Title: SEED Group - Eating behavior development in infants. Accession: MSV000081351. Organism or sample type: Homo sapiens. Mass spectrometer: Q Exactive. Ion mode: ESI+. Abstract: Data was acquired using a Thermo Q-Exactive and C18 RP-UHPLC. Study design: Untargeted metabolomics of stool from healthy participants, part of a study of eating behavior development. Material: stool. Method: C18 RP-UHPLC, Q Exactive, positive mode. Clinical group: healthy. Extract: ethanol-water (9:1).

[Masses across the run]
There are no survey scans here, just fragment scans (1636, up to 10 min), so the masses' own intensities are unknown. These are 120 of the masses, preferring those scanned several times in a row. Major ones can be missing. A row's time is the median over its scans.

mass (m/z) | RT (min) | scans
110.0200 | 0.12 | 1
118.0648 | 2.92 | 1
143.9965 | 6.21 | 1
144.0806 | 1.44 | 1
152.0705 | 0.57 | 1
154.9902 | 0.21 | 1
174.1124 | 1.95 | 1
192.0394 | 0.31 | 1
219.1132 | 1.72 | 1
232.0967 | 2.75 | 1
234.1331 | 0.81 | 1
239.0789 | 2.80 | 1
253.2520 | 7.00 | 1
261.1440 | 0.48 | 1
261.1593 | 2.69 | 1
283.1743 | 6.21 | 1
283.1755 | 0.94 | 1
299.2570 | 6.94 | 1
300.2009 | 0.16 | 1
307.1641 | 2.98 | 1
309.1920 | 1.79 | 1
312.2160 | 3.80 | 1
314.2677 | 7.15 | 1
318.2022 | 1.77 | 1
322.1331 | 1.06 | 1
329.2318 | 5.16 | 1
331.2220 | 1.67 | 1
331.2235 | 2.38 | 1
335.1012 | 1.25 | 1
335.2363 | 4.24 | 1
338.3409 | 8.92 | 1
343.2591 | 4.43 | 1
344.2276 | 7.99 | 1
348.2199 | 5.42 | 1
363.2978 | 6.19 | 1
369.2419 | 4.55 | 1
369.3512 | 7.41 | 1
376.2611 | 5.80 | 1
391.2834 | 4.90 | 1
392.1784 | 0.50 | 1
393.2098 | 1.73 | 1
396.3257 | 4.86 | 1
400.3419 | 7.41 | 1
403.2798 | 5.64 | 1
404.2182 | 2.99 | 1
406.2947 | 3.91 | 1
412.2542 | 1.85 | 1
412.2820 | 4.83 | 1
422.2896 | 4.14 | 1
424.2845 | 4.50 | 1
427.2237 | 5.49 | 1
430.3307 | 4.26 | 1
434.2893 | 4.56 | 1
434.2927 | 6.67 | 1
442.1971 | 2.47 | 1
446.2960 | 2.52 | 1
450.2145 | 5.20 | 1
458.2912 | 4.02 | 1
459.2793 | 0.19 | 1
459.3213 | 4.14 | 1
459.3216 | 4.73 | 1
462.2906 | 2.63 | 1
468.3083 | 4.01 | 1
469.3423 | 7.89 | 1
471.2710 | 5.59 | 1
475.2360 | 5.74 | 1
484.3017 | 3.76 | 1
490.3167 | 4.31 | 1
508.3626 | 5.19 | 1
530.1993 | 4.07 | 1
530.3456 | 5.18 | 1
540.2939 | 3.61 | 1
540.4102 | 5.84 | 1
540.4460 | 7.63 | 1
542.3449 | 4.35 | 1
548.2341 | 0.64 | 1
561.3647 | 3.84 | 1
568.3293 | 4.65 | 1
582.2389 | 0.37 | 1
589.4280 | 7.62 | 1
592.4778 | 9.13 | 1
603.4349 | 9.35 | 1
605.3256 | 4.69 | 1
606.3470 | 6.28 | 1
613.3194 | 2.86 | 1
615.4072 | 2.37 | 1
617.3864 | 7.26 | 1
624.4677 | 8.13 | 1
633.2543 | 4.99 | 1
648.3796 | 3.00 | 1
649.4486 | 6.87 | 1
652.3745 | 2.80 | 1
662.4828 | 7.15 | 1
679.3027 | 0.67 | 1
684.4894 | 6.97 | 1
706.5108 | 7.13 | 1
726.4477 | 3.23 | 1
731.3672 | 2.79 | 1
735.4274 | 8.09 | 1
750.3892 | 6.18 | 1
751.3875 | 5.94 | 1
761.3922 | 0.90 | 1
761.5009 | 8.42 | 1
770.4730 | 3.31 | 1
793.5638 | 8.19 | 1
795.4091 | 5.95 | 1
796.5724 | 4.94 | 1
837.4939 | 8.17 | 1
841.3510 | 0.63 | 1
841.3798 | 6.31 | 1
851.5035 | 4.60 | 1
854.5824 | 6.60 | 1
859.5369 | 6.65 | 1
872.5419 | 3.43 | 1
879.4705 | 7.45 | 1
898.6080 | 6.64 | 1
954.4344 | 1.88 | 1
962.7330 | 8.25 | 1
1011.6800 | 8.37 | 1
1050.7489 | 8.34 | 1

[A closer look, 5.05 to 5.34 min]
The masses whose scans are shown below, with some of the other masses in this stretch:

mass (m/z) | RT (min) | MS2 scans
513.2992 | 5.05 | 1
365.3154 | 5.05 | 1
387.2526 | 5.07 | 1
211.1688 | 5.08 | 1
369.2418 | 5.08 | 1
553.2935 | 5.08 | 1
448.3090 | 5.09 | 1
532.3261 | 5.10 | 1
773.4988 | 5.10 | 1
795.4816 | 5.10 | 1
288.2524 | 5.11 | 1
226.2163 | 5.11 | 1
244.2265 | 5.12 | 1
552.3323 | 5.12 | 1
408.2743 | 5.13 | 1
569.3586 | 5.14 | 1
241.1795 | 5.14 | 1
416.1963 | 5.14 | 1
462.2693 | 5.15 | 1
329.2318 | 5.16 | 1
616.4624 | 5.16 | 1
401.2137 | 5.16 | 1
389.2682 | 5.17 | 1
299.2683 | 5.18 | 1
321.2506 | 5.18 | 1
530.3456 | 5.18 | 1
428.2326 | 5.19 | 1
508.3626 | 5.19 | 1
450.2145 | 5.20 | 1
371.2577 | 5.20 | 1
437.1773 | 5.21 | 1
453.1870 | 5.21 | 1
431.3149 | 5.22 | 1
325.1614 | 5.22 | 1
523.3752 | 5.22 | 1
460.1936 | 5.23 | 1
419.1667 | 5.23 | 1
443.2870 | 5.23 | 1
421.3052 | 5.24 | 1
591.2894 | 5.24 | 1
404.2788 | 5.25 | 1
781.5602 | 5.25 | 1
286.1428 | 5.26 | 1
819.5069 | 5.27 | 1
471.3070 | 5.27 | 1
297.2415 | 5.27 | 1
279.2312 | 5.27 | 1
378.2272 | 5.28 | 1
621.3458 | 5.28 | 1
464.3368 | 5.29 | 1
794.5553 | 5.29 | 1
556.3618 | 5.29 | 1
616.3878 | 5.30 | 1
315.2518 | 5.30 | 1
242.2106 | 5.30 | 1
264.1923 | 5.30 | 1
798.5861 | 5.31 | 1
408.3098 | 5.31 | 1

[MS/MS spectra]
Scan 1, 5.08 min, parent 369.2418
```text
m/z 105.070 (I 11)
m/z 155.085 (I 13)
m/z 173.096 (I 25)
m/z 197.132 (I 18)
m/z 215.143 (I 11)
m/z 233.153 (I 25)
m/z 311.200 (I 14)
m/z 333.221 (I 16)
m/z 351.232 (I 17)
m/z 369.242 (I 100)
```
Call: The ion is C24H33O3+.
Annotated peaks: 369.242 C24H33O3+ (precursor) | 351.232 C24H31O2+ | 333.221 C24H29O+ | 311.200 C21H27O2+ | 233.153 C15H21O2+ | 215.143 C15H19O+ | 197.132 C15H17+ | 173.096 C12H13O+ | 155.085 C12H11+ | 105.070 C8H9+

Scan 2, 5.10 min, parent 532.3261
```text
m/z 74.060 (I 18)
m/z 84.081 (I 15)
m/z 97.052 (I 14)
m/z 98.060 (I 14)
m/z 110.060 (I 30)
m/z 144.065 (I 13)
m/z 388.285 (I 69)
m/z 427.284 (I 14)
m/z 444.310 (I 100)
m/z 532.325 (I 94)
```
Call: Ion formula probably C30H46NO7+.
Annotated peaks: 532.325 C30H46NO7+ (precursor) | 444.310 C27H42NO4+ | 427.284 C27H39O4+ | 388.285 C24H38NO3+ | 144.065 C6H10NO3+ | 110.060 C6H8NO+ | 98.060 C5H8NO+ | 84.081 C5H10N+ | 74.060 C3H8NO+

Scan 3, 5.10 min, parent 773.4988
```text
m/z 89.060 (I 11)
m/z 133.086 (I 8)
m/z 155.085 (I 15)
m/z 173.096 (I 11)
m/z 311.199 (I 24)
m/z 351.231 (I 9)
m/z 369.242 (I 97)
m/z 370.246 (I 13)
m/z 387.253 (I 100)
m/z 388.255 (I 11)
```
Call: Ion formula probably C48H69O8+.
Annotated peaks: 387.253 C24H35O4+ | 369.242 C24H33O3+ | 351.231 C24H31O2+ | 311.199 C21H27O2+ | 173.096 C12H13O+ | 155.085 C12H11+

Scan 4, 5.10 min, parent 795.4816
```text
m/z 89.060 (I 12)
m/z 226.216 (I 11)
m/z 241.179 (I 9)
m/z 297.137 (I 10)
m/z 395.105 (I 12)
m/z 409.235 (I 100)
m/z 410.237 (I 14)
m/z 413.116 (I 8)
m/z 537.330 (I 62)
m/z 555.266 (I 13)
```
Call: Ion formula probably C48H68NaO8+. This ion alone may not settle the call.
Annotated peaks: 409.235 C24H34NaO4+ | 241.179 C14H25O3+

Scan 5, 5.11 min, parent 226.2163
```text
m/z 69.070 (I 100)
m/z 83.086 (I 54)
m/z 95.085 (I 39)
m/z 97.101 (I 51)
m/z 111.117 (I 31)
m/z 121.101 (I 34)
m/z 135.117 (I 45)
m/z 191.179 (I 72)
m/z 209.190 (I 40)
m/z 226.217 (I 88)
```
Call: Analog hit: FA 18:1 amide | [M+H]+ | delta -56.0626 | -C4H8. Likely C14H27NO, observed as [M+H]+. Suggests C4H8 fewer (shorter chain).
Annotated peaks: 226.217 C14H28NO+ (precursor) | 209.190 C14H25O+ | 191.179 C14H23+ | 121.101 C9H13+ | 111.117 C8H15+ | 97.101 C7H13+ | 95.085 C7H11+ | 83.086 C6H11+ | 69.070 C5H9+

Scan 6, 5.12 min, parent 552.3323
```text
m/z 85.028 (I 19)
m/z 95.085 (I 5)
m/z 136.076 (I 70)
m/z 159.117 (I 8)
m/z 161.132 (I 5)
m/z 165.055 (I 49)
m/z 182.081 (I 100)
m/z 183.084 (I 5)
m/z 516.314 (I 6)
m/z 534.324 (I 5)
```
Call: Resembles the [M+H-H2O]+ spectrum of Tyr-HDCA (CC(CCC(=O)NC(Cc1ccc(O)cc1)C(=O)O)C1CCC2C3CC(O)C4CC(O)CCC4(C)C3CCC12C, m/z 538.3527); the precursor differs by +O -H2. That gives C33H46NO6+. Likely change: CH2 oxidized to a carbonyl. The scaffold is a hypothesis.
Annotated peaks: 182.081 C9H12NO3+ | 165.055 C9H9O3+ | 161.132 C12H17+ | 159.117 C12H15+ | 136.076 C8H10NO+ | 95.085 C7H11+

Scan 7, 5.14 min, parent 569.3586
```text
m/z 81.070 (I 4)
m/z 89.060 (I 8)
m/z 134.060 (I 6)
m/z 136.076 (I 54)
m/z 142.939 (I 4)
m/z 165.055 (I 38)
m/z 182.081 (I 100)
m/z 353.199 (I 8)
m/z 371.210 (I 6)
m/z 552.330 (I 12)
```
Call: Formula candidates: C33H49N2O6+, score 0.51. The first would be C33H45NO6 as [M+NH4]+. If C33H49N2O6+: peaks explained: 552.330 C33H46NO6+, 182.081 C9H12NO3+, 165.055 C9H9O3+, 136.076 C8H10NO+, 134.060 C8H8NO+, 81.070 C6H9+. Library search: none.

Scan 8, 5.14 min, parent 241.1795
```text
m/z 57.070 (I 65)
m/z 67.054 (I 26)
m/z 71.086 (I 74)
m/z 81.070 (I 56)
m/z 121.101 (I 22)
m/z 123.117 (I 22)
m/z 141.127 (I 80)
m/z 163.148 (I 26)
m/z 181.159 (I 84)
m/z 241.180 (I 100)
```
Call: The ion is C14H25O3+.
Annotated peaks: 241.180 C14H25O3+ (precursor) | 181.159 C12H21O+ | 163.148 C12H19+ | 141.127 C9H17O+ | 123.117 C9H15+ | 121.101 C9H13+ | 81.070 C6H9+ | 71.086 C5H11+ | 67.054 C5H7+ | 57.070 C4H9+

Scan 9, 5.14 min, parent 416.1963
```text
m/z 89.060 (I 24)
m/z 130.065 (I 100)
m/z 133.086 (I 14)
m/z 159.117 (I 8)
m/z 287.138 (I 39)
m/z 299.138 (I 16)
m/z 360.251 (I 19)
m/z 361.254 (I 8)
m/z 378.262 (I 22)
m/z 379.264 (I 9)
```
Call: Low-mass fragments fit 159.117 C12H15+, 130.065 C9H8N+, 89.060 C4H9O2+. Possible markers: 130.065 (indole methylene), 89.060 (polyethylene glycol unit). No confident formula. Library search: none.

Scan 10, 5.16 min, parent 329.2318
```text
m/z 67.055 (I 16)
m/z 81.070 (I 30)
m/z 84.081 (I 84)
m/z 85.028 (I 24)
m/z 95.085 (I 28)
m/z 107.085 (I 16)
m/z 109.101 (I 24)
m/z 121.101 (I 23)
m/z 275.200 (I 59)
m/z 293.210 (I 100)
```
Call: Precursor loses 2 H2O to 293.210, 3 H2O to 275.200. Low-mass fragments fit 121.101 C9H13+, 109.101 C8H13+, 107.085 C8H11+, 95.085 C7H11+, 85.028 C4H5O2+, 84.081 C5H10N+, 81.070 C6H9+, 67.055 C5H7+. Possible markers: 84.081 (lysine or pipecolate immonium). No confident formula. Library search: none.

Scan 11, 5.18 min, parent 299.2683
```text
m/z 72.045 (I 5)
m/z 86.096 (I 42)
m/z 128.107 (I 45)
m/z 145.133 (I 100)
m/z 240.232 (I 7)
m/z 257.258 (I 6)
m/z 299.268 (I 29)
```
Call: Ion C17H35N2O2+, likely [M+H]+ of C17H34N2O2; structure open. Likely class: Carboximidic acids and derivatives.
Structure candidates for C17H34N2O2 [M+H]+, most likely first: CCCCCCCCCC(=O)NCCCCCNC(C)=O (in silico): 0.22 | other: 0.78
Annotated peaks: 299.268 C17H35N2O2+ (precursor) | 257.258 C15H33N2O+ | 240.232 C15H30NO+ | 145.133 C7H17N2O+ | 128.107 C7H14NO+ | 86.096 C5H12N+ | 72.045 C3H6NO+

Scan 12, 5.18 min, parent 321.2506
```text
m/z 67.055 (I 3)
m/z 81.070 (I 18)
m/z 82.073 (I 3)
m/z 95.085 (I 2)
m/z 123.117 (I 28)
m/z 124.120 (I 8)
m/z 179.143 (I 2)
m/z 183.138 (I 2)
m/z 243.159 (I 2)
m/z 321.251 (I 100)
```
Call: Comes out with scan 11, and the two masses fit one molecule, C17H34N2O2, as [M+H]+ there and [M+Na]+ here. So this ion is probably C17H34N2NaO2+.
Annotated peaks: 321.251 C17H34N2NaO2+ (precursor) | 183.138 C11H19O2+ | 179.143 C12H19O+ | 123.117 C9H15+ | 95.085 C7H11+ | 81.070 C6H9+ | 67.055 C5H7+

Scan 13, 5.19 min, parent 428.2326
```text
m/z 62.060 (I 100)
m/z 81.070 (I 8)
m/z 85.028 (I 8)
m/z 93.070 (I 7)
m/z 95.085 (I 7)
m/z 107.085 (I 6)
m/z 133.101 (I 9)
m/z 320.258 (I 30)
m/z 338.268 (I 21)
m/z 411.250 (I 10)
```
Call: Low-mass fragments fit 107.085 C8H11+, 95.085 C7H11+, 93.070 C7H9+, 85.028 C4H5O2+, 81.070 C6H9+, 62.060 C2H8NO+. No confident formula. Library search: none.

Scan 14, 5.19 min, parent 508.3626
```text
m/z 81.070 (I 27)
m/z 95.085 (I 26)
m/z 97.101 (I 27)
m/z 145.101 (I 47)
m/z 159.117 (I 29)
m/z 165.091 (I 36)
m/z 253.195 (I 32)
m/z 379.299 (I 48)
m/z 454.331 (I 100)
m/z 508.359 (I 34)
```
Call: Ion C29H50NO6+, likely [M+H]+ of C29H49NO6; structure open.
Structure candidates for C29H49NO6 [M+H]+, most likely first: CC(CCCC(C)C1CCC2C3C(O)CC4CC(O)CCC4(C)C3CC(O)C12C)C(=O)NCC(=O)O (in silico): 0.12 | other: 0.88
Annotated peaks: 508.359 C29H50NO6+ (precursor) | 454.331 C29H44NO3+ | 379.299 C27H39O+ | 253.195 C19H25+ | 165.091 C10H13O2+ | 159.117 C12H15+ | 145.101 C11H13+ | 97.101 C7H13+ | 95.085 C7H11+ | 81.070 C6H9+

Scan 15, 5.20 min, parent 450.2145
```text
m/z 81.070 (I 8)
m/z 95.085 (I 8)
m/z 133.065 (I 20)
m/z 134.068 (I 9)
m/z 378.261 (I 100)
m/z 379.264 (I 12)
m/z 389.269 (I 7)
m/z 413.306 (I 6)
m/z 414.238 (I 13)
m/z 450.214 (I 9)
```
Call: Precursor loses HCl to 414.238. Low-mass fragments fit 95.085 C7H11+, 81.070 C6H9+. No confident formula. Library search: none.

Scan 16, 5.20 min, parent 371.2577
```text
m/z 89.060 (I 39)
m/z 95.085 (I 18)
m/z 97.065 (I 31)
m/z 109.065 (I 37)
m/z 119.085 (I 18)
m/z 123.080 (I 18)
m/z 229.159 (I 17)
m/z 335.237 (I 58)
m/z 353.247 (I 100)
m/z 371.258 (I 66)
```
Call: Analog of Testololactone (CC12CCC3C(CC=C4CC(=O)CCC43C)C1CCC(=O)O2); mass difference +68.0626, +C5H8. So [M+H]+ of C24H34O3. The link is tentative.
Annotated peaks: 371.258 C24H35O3+ (precursor) | 353.247 C24H33O2+ | 335.237 C24H31O+ | 229.159 C16H21O+ | 123.080 C8H11O+ | 119.085 C9H11+ | 109.065 C7H9O+ | 97.065 C6H9O+ | 95.085 C7H11+

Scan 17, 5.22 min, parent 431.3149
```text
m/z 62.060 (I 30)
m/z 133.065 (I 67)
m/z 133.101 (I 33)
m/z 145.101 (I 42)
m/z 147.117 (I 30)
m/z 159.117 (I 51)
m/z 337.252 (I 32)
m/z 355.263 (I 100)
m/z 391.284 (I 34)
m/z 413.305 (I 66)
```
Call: The ion is C27H43O4+. Likely class: Steroids and steroid derivatives.
Annotated peaks: 413.305 C27H41O3+ | 391.284 C24H39O4+ | 355.263 C24H35O2+ | 337.252 C24H33O+ | 159.117 C12H15+ | 147.117 C11H15+ | 145.101 C11H13+ | 133.065 C9H9O+

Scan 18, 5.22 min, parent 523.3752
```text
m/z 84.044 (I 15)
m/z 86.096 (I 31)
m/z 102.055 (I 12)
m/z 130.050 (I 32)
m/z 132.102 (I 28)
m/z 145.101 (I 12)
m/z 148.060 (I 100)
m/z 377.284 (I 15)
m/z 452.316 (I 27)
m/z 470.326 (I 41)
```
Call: Low-mass fragments fit 145.101 C11H13+, 132.102 C6H14NO2+, 130.050 C5H8NO3+, 102.055 C4H8NO2+, 86.096 C5H12N+, 84.044 C4H6NO+. Possible markers: 86.096 (leucine or isoleucine immonium), 84.044 (glutamate or glutamine fragment). No confident formula. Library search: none.

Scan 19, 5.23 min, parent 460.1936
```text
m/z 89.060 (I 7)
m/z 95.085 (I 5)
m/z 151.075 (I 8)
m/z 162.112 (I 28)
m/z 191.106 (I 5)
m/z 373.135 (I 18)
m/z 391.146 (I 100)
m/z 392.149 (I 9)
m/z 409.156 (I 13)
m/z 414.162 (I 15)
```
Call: Low-mass fragments fit 162.112 C7H16NO3+, 89.060 C4H9O2+. No confident formula. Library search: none.

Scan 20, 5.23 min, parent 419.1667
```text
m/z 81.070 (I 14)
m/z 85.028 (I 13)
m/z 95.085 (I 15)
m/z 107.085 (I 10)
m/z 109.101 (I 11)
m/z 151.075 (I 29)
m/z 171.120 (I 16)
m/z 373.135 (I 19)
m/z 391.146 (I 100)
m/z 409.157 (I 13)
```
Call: Low-mass fragments fit 109.101 C8H13+, 107.085 C8H11+, 95.085 C7H11+, 85.028 C4H5O2+, 81.070 C6H9+. Formula candidates: C17H27N2O10+, score 0.11. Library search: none.

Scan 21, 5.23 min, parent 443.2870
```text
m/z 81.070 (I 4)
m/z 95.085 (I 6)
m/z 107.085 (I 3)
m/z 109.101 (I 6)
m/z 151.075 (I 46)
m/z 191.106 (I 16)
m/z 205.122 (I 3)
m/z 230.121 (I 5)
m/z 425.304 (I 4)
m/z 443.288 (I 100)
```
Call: Ion C24H40N2NaO4+, likely [M+Na]+ of C24H40N2O4; structure open. This ion alone may not settle the call.
Annotated peaks: 443.288 C24H40N2NaO4+ (precursor) | 205.122 C13H17O2+ | 191.106 C12H15O2+ | 151.075 C9H11O2+ | 109.101 C8H13+ | 107.085 C8H11+ | 95.085 C7H11+ | 81.070 C6H9+

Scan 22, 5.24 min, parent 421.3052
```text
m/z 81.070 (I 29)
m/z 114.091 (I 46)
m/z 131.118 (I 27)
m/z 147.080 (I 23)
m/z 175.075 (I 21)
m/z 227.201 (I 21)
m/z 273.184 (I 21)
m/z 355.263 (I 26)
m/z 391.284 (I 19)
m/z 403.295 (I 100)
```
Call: Appears at about the same time as scan 21, and together they fit one molecule, C24H40N2O4, as [M+Na]+ there and [M+H]+ here. The ion is then C24H41N2O4+.
Annotated peaks: 403.295 C24H39N2O3+ | 273.184 C18H25O2+ | 227.201 C14H27O2+ | 175.075 C11H11O2+ | 147.080 C10H11O+ | 131.118 C6H15N2O+ | 114.091 C6H12NO+ | 81.070 C6H9+

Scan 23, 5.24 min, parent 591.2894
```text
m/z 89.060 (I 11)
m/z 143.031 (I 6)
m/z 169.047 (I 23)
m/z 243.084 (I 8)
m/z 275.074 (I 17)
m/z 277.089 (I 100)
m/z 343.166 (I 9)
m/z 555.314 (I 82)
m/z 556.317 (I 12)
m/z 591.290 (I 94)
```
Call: Precursor loses HCl to 555.314. Low-mass fragments fit 89.060 C4H9O2+. No confident formula. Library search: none.

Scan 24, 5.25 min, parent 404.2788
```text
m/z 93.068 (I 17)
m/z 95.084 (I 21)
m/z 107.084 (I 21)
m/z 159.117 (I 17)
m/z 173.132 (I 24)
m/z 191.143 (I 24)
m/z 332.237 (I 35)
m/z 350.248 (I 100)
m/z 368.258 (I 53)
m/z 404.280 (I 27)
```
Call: Ion C24H38NO4+, likely [M+H]+ of C24H37NO4; structure open.
Annotated peaks: 404.280 C24H38NO4+ (precursor) | 368.258 C24H34NO2+ | 350.248 C24H32NO+ | 332.237 C24H30N+ | 191.143 C13H19O+ | 173.132 C13H17+ | 159.117 C12H15+

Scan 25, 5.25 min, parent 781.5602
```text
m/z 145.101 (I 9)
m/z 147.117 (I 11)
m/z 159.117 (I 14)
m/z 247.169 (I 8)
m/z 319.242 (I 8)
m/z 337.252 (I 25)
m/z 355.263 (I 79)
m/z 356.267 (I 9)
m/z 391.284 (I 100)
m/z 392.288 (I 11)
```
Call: The ion is C48H77O8+. Likely class: Steroids and steroid derivatives.
Annotated peaks: 391.284 C24H39O4+ | 355.263 C24H35O2+ | 337.252 C24H33O+ | 319.242 C24H31+ | 247.169 C16H23O2+ | 159.117 C12H15+ | 147.117 C11H15+ | 145.101 C11H13+

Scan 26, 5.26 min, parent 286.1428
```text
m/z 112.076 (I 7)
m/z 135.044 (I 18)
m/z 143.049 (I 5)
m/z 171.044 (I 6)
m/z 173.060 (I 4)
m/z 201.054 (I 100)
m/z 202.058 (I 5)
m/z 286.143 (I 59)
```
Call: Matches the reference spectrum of Piperine. Formula C17H19NO3, ion [M+H]+, structure c12cc(C=CC=CC(=O)N3CCCCC3)ccc1OCO2.
Annotated peaks: 286.143 C17H20NO3+ (precursor) | 201.054 C12H9O3+ | 173.060 C11H9O2+ | 171.044 C11H7O2+ | 143.049 C10H7O+ | 135.044 C8H7O2+ | 112.076 C6H10NO+

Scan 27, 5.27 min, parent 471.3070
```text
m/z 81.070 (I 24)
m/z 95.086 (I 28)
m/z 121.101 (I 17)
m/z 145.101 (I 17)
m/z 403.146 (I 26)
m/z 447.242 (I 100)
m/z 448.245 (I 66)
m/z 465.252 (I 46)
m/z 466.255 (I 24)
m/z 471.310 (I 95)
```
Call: The ion is C27H44NaO5+. This ion alone may not settle the call.

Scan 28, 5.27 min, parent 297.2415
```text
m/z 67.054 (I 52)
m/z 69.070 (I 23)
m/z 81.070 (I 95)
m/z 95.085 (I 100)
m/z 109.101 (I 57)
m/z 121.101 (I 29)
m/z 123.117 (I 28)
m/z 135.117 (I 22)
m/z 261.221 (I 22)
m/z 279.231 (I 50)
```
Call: Tentatively the lipid FA 18:1;O2 (C18H34O4, [M+H-H2O]+).
Annotated peaks: 279.231 C18H31O2+ | 261.221 C18H29O+ | 135.117 C10H15+ | 123.117 C9H15+ | 121.101 C9H13+ | 109.101 C8H13+ | 95.085 C7H11+ | 81.070 C6H9+ | 69.070 C5H9+ | 67.054 C5H7+

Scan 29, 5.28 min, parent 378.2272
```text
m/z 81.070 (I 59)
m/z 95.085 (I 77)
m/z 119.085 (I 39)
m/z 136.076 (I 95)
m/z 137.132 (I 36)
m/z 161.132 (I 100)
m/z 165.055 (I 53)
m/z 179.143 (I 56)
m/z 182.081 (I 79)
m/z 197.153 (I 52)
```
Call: Ion formula probably C21H32NO5+.
Annotated peaks: 197.153 C12H21O2+ | 182.081 C9H12NO3+ | 179.143 C12H19O+ | 165.055 C9H9O3+ | 161.132 C12H17+ | 137.132 C10H17+ | 136.076 C8H10NO+ | 119.085 C9H11+ | 95.085 C7H11+ | 81.070 C6H9+

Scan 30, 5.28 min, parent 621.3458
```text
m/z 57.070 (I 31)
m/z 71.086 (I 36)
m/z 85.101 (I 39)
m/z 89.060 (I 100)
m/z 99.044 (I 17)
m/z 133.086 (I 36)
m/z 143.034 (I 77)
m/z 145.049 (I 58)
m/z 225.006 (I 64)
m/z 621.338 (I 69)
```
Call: Low-mass fragments fit 143.034 C6H7O4+, 99.044 C5H7O2+, 89.060 C4H9O2+, 85.101 C6H13+, 71.086 C5H11+, 57.070 C4H9+. Possible markers: 89.060 (polyethylene glycol unit). No confident formula. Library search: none.

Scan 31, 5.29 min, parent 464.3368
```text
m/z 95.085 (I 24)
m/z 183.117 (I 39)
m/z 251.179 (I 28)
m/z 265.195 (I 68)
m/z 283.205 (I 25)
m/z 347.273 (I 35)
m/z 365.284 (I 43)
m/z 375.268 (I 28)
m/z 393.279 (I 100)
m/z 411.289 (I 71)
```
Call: The ion is C27H46NO5+. Likely class: Steroids and steroid derivatives.
Annotated peaks: 411.289 C27H39O3+ | 393.279 C27H37O2+ | 375.268 C27H35O+ | 365.284 C26H37O+ | 347.273 C26H35+ | 251.179 C19H23+ | 183.117 C14H15+ | 95.085 C7H11+

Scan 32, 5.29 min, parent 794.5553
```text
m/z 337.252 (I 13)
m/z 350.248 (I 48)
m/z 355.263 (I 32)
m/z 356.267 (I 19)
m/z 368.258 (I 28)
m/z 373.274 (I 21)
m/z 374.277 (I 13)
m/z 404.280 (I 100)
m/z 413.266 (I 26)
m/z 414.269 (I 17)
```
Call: [2M+NH4]+ of C24H36O4; a weak lead is 7alpha-hydroxy-3-oxochol-4-en-24-oate, CC(CCC(=O)O)C1CCC2C3C(O)CC4=CC(=O)CCC4(C)C3CCC12C or something close to it. This ion alone may not settle the call.
Annotated peaks: 404.280 C24H38NO4+ | 373.274 C24H37O3+ | 368.258 C24H34NO2+ | 355.263 C24H35O2+ | 350.248 C24H32NO+ | 337.252 C24H33O+

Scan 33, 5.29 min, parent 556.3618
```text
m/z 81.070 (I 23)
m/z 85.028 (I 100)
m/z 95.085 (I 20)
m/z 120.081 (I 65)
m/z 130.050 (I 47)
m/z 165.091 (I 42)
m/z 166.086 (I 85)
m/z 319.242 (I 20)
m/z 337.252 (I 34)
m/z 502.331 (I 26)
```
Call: Phe-CA, CC(CCC(=O)NC(Cc1ccccc1)C(=O)O)C1CCC2C3C(O)CC4CC(O)CCC4(C)C3CC(O)C12C or a close isomer (C33H49NO6, [M+H]+). Likely class: Steroids and steroid derivatives.
Structure candidates for C33H49NO6 [M+H]+, most likely first: Phe-CA, CC(CCC(=O)NC(Cc1ccccc1)C(=O)O)C1CCC2C3C(O)CC4CC(O)CCC4(C)C3CC(O)C12C: 0.10 | other: 0.90
Annotated peaks: 502.331 C33H44NO3+ | 337.252 C24H33O+ | 319.242 C24H31+ | 166.086 C9H12NO2+ | 165.091 C10H13O2+ | 130.050 C5H8NO3+ | 120.081 C8H10N+ | 95.085 C7H11+ | 85.028 C4H5O2+ | 81.070 C6H9+

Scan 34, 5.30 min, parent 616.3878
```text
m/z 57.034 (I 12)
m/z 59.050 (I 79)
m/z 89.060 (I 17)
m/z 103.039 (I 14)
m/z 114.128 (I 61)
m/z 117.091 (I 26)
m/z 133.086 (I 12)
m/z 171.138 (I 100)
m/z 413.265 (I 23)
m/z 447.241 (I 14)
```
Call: Ion formula probably C28H58NO13+. This ion alone may not settle the call.
Annotated peaks: 171.138 C10H19O2+ | 117.091 C6H13O2+ | 103.039 C4H7O3+ | 89.060 C4H9O2+ | 59.050 C3H7O+ | 57.034 C3H5O+

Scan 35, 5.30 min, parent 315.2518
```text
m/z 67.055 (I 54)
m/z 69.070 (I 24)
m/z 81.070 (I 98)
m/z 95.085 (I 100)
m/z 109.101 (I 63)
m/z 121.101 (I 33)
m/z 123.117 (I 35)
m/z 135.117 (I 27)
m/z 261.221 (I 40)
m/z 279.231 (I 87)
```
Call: Elutes with scan 28, and the two masses fit one molecule, C18H34O4, as [M+H-H2O]+ there and [M+H]+ here. The ion is then C18H35O4+.
Structure candidates for C18H34O4 [M+H]+, most likely first: 18-hydroxy-(9,10)-epoxy-octadecanoate, O=C(O)CCCCCCCC1OC1CCCCCCCCO: 0.10 | other: 0.90
Annotated peaks: 279.231 C18H31O2+ | 261.221 C18H29O+ | 135.117 C10H15+ | 123.117 C9H15+ | 121.101 C9H13+ | 109.101 C8H13+ | 95.085 C7H11+ | 81.070 C6H9+ | 69.070 C5H9+ | 67.055 C5H7+

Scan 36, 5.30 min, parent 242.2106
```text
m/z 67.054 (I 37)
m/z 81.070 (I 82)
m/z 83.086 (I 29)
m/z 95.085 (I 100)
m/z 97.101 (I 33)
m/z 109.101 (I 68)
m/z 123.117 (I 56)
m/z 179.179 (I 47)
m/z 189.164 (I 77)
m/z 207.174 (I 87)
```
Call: The ion is C14H28NO2+.
Annotated peaks: 207.174 C14H23O+ | 189.164 C14H21+ | 179.179 C13H23+ | 123.117 C9H15+ | 109.101 C8H13+ | 97.101 C7H13+ | 95.085 C7H11+ | 83.086 C6H11+ | 81.070 C6H9+ | 67.054 C5H7+

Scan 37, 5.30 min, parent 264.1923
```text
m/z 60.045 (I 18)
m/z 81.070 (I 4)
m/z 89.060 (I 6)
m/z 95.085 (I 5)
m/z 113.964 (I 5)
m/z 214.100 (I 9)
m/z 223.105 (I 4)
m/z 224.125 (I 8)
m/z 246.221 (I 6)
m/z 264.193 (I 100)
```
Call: The ion is C14H27NNaO2+. This ion alone may not settle the call.
Annotated peaks: 264.193 C14H27NNaO2+ (precursor) | 95.085 C7H11+ | 81.070 C6H9+ | 60.045 C2H6NO+

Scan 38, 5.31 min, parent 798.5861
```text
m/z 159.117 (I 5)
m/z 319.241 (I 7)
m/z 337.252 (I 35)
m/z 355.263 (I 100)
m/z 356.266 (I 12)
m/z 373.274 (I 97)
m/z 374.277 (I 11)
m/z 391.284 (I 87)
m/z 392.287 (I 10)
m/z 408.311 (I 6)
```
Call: The ion is C48H80NO8+. This ion alone may not settle the call.
Annotated peaks: 408.311 C24H42NO4+ | 391.284 C24H39O4+ | 373.274 C24H37O3+ | 355.263 C24H35O2+ | 337.252 C24H33O+ | 319.241 C24H31+ | 159.117 C12H15+

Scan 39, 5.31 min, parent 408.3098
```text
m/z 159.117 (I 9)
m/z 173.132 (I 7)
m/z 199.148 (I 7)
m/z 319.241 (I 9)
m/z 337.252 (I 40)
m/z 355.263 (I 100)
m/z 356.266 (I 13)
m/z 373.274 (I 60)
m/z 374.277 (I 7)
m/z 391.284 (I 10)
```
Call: [M+NH4]+ of C24H38O4; a weak lead is 7alpha-hydroxy-3-oxo-5beta-cholan-24-oate, CC(CCC(=O)O)C1CCC2C3C(O)CC4CC(=O)CCC4(C)C3CCC12C or something close to it.
Annotated peaks: 391.284 C24H39O4+ | 373.274 C24H37O3+ | 355.263 C24H35O2+ | 337.252 C24H33O+ | 319.241 C24H31+ | 199.148 C15H19+ | 173.132 C13H17+ | 159.117 C12H15+

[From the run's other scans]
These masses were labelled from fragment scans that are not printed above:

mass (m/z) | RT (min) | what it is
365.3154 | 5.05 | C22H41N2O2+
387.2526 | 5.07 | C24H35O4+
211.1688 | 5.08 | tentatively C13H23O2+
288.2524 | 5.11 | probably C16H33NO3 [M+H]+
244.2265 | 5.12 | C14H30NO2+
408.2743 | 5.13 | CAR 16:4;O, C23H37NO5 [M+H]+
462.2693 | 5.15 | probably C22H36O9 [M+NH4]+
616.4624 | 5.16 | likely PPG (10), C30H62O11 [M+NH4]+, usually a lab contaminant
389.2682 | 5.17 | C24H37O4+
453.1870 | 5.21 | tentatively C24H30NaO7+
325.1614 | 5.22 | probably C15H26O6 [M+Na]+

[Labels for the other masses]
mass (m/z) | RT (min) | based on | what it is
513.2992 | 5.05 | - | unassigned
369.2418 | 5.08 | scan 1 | C24H33O3+
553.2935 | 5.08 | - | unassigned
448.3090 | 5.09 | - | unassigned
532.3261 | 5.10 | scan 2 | tentatively C30H46NO7+
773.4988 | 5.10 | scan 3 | tentatively C48H69O8+
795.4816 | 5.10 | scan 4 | tentatively C48H68NaO8+
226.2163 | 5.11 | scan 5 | probably C14H27NO [M+H]+
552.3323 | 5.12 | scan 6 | C33H46NO6+
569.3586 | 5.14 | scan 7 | unassigned
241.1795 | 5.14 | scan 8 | C14H25O3+
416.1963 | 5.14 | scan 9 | unassigned
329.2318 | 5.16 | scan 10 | unassigned
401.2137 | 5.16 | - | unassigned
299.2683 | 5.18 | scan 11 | probably C17H34N2O2 [M+H]+
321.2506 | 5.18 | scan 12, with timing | probably [M+Na]+ of the molecule that gives 299.2683 (C17H34N2O2)
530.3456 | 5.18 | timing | probably [M+Na]+ of the molecule that gives 508.3626 (C29H49NO6)
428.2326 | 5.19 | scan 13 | unassigned
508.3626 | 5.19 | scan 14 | probably C29H49NO6 [M+H]+
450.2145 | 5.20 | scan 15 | unassigned
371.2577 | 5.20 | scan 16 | probably C24H34O3 [M+H]+
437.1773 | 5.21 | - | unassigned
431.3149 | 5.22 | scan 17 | C27H43O4+
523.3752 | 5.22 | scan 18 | unassigned
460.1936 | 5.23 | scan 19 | unassigned
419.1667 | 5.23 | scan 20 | unassigned
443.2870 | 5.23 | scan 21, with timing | probably [M+Na]+ of the molecule that gives 421.3052 (C24H40N2O4)
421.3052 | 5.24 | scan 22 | probably C24H40N2O4 [M+H]+
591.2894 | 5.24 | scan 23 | unassigned
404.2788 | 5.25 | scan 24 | probably C24H37NO4 [M+H]+
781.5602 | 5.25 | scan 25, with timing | probably [2M+H]+ of the molecule that gives 408.3098 (tentatively 7alpha-hydroxy-3-oxo-5beta-cholan-24-oate or an isomer)
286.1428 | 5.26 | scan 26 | putatively Piperine, C17H19NO3 [M+H]+
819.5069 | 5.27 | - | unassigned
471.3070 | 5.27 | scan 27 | probably C27H44NaO5+
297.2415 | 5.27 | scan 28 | tentatively FA 18:1;O2, C18H34O4 [M+H-H2O]+
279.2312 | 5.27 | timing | probably [M+H-2H2O]+ of the molecule that gives 297.2415 (tentatively FA 18:1;O2)
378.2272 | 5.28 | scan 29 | tentatively C21H32NO5+
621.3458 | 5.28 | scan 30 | unassigned
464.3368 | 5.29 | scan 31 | C27H46NO5+
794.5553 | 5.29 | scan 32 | tentatively 7alpha-hydroxy-3-oxochol-4-en-24-oate or an isomer, C24H36O4 [2M+NH4]+
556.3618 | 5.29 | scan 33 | Phe-CA or an isomer, C33H49NO6 [M+H]+
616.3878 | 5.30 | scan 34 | tentatively C28H58NO13+
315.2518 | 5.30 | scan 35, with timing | probably [M+H]+ of the molecule that gives 297.2415 (tentatively FA 18:1;O2)
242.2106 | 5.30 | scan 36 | C14H28NO2+
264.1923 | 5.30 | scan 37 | probably C14H27NNaO2+
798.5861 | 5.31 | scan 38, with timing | probably [2M+NH4]+ of the molecule that gives 408.3098 (tentatively 7alpha-hydroxy-3-oxo-5beta-cholan-24-oate or an isomer)
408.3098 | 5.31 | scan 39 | tentatively 7alpha-hydroxy-3-oxo-5beta-cholan-24-oate or an isomer, C24H38O4 [M+NH4]+

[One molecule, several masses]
- At 5.18 min, 2 masses probably come from one molecule, C17H34N2O2: 299.2683 [M+H]+ and 321.2506 [M+Na]+.
- At 5.19 min, 2 masses probably come from one molecule, C29H49NO6: 508.3626 [M+H]+ and 530.3456 [M+Na]+.
- At 5.24 min, 2 masses probably come from one molecule, C24H40N2O4: 421.3052 [M+H]+ and 443.2870 [M+Na]+.
- At 5.27 min, 3 masses probably come from one molecule, tentatively FA 18:1;O2 (C18H34O4): 297.2415 [M+H-H2O]+, 315.2518 [M+H]+ and 279.2312 [M+H-2H2O]+.
- At 5.31 min, 3 masses probably come from one molecule, tentatively 7alpha-hydroxy-3-oxo-5beta-cholan-24-oate or an isomer (C24H38O4): 408.3098 [M+NH4]+, 781.5602 [2M+H]+ and 798.5861 [2M+NH4]+.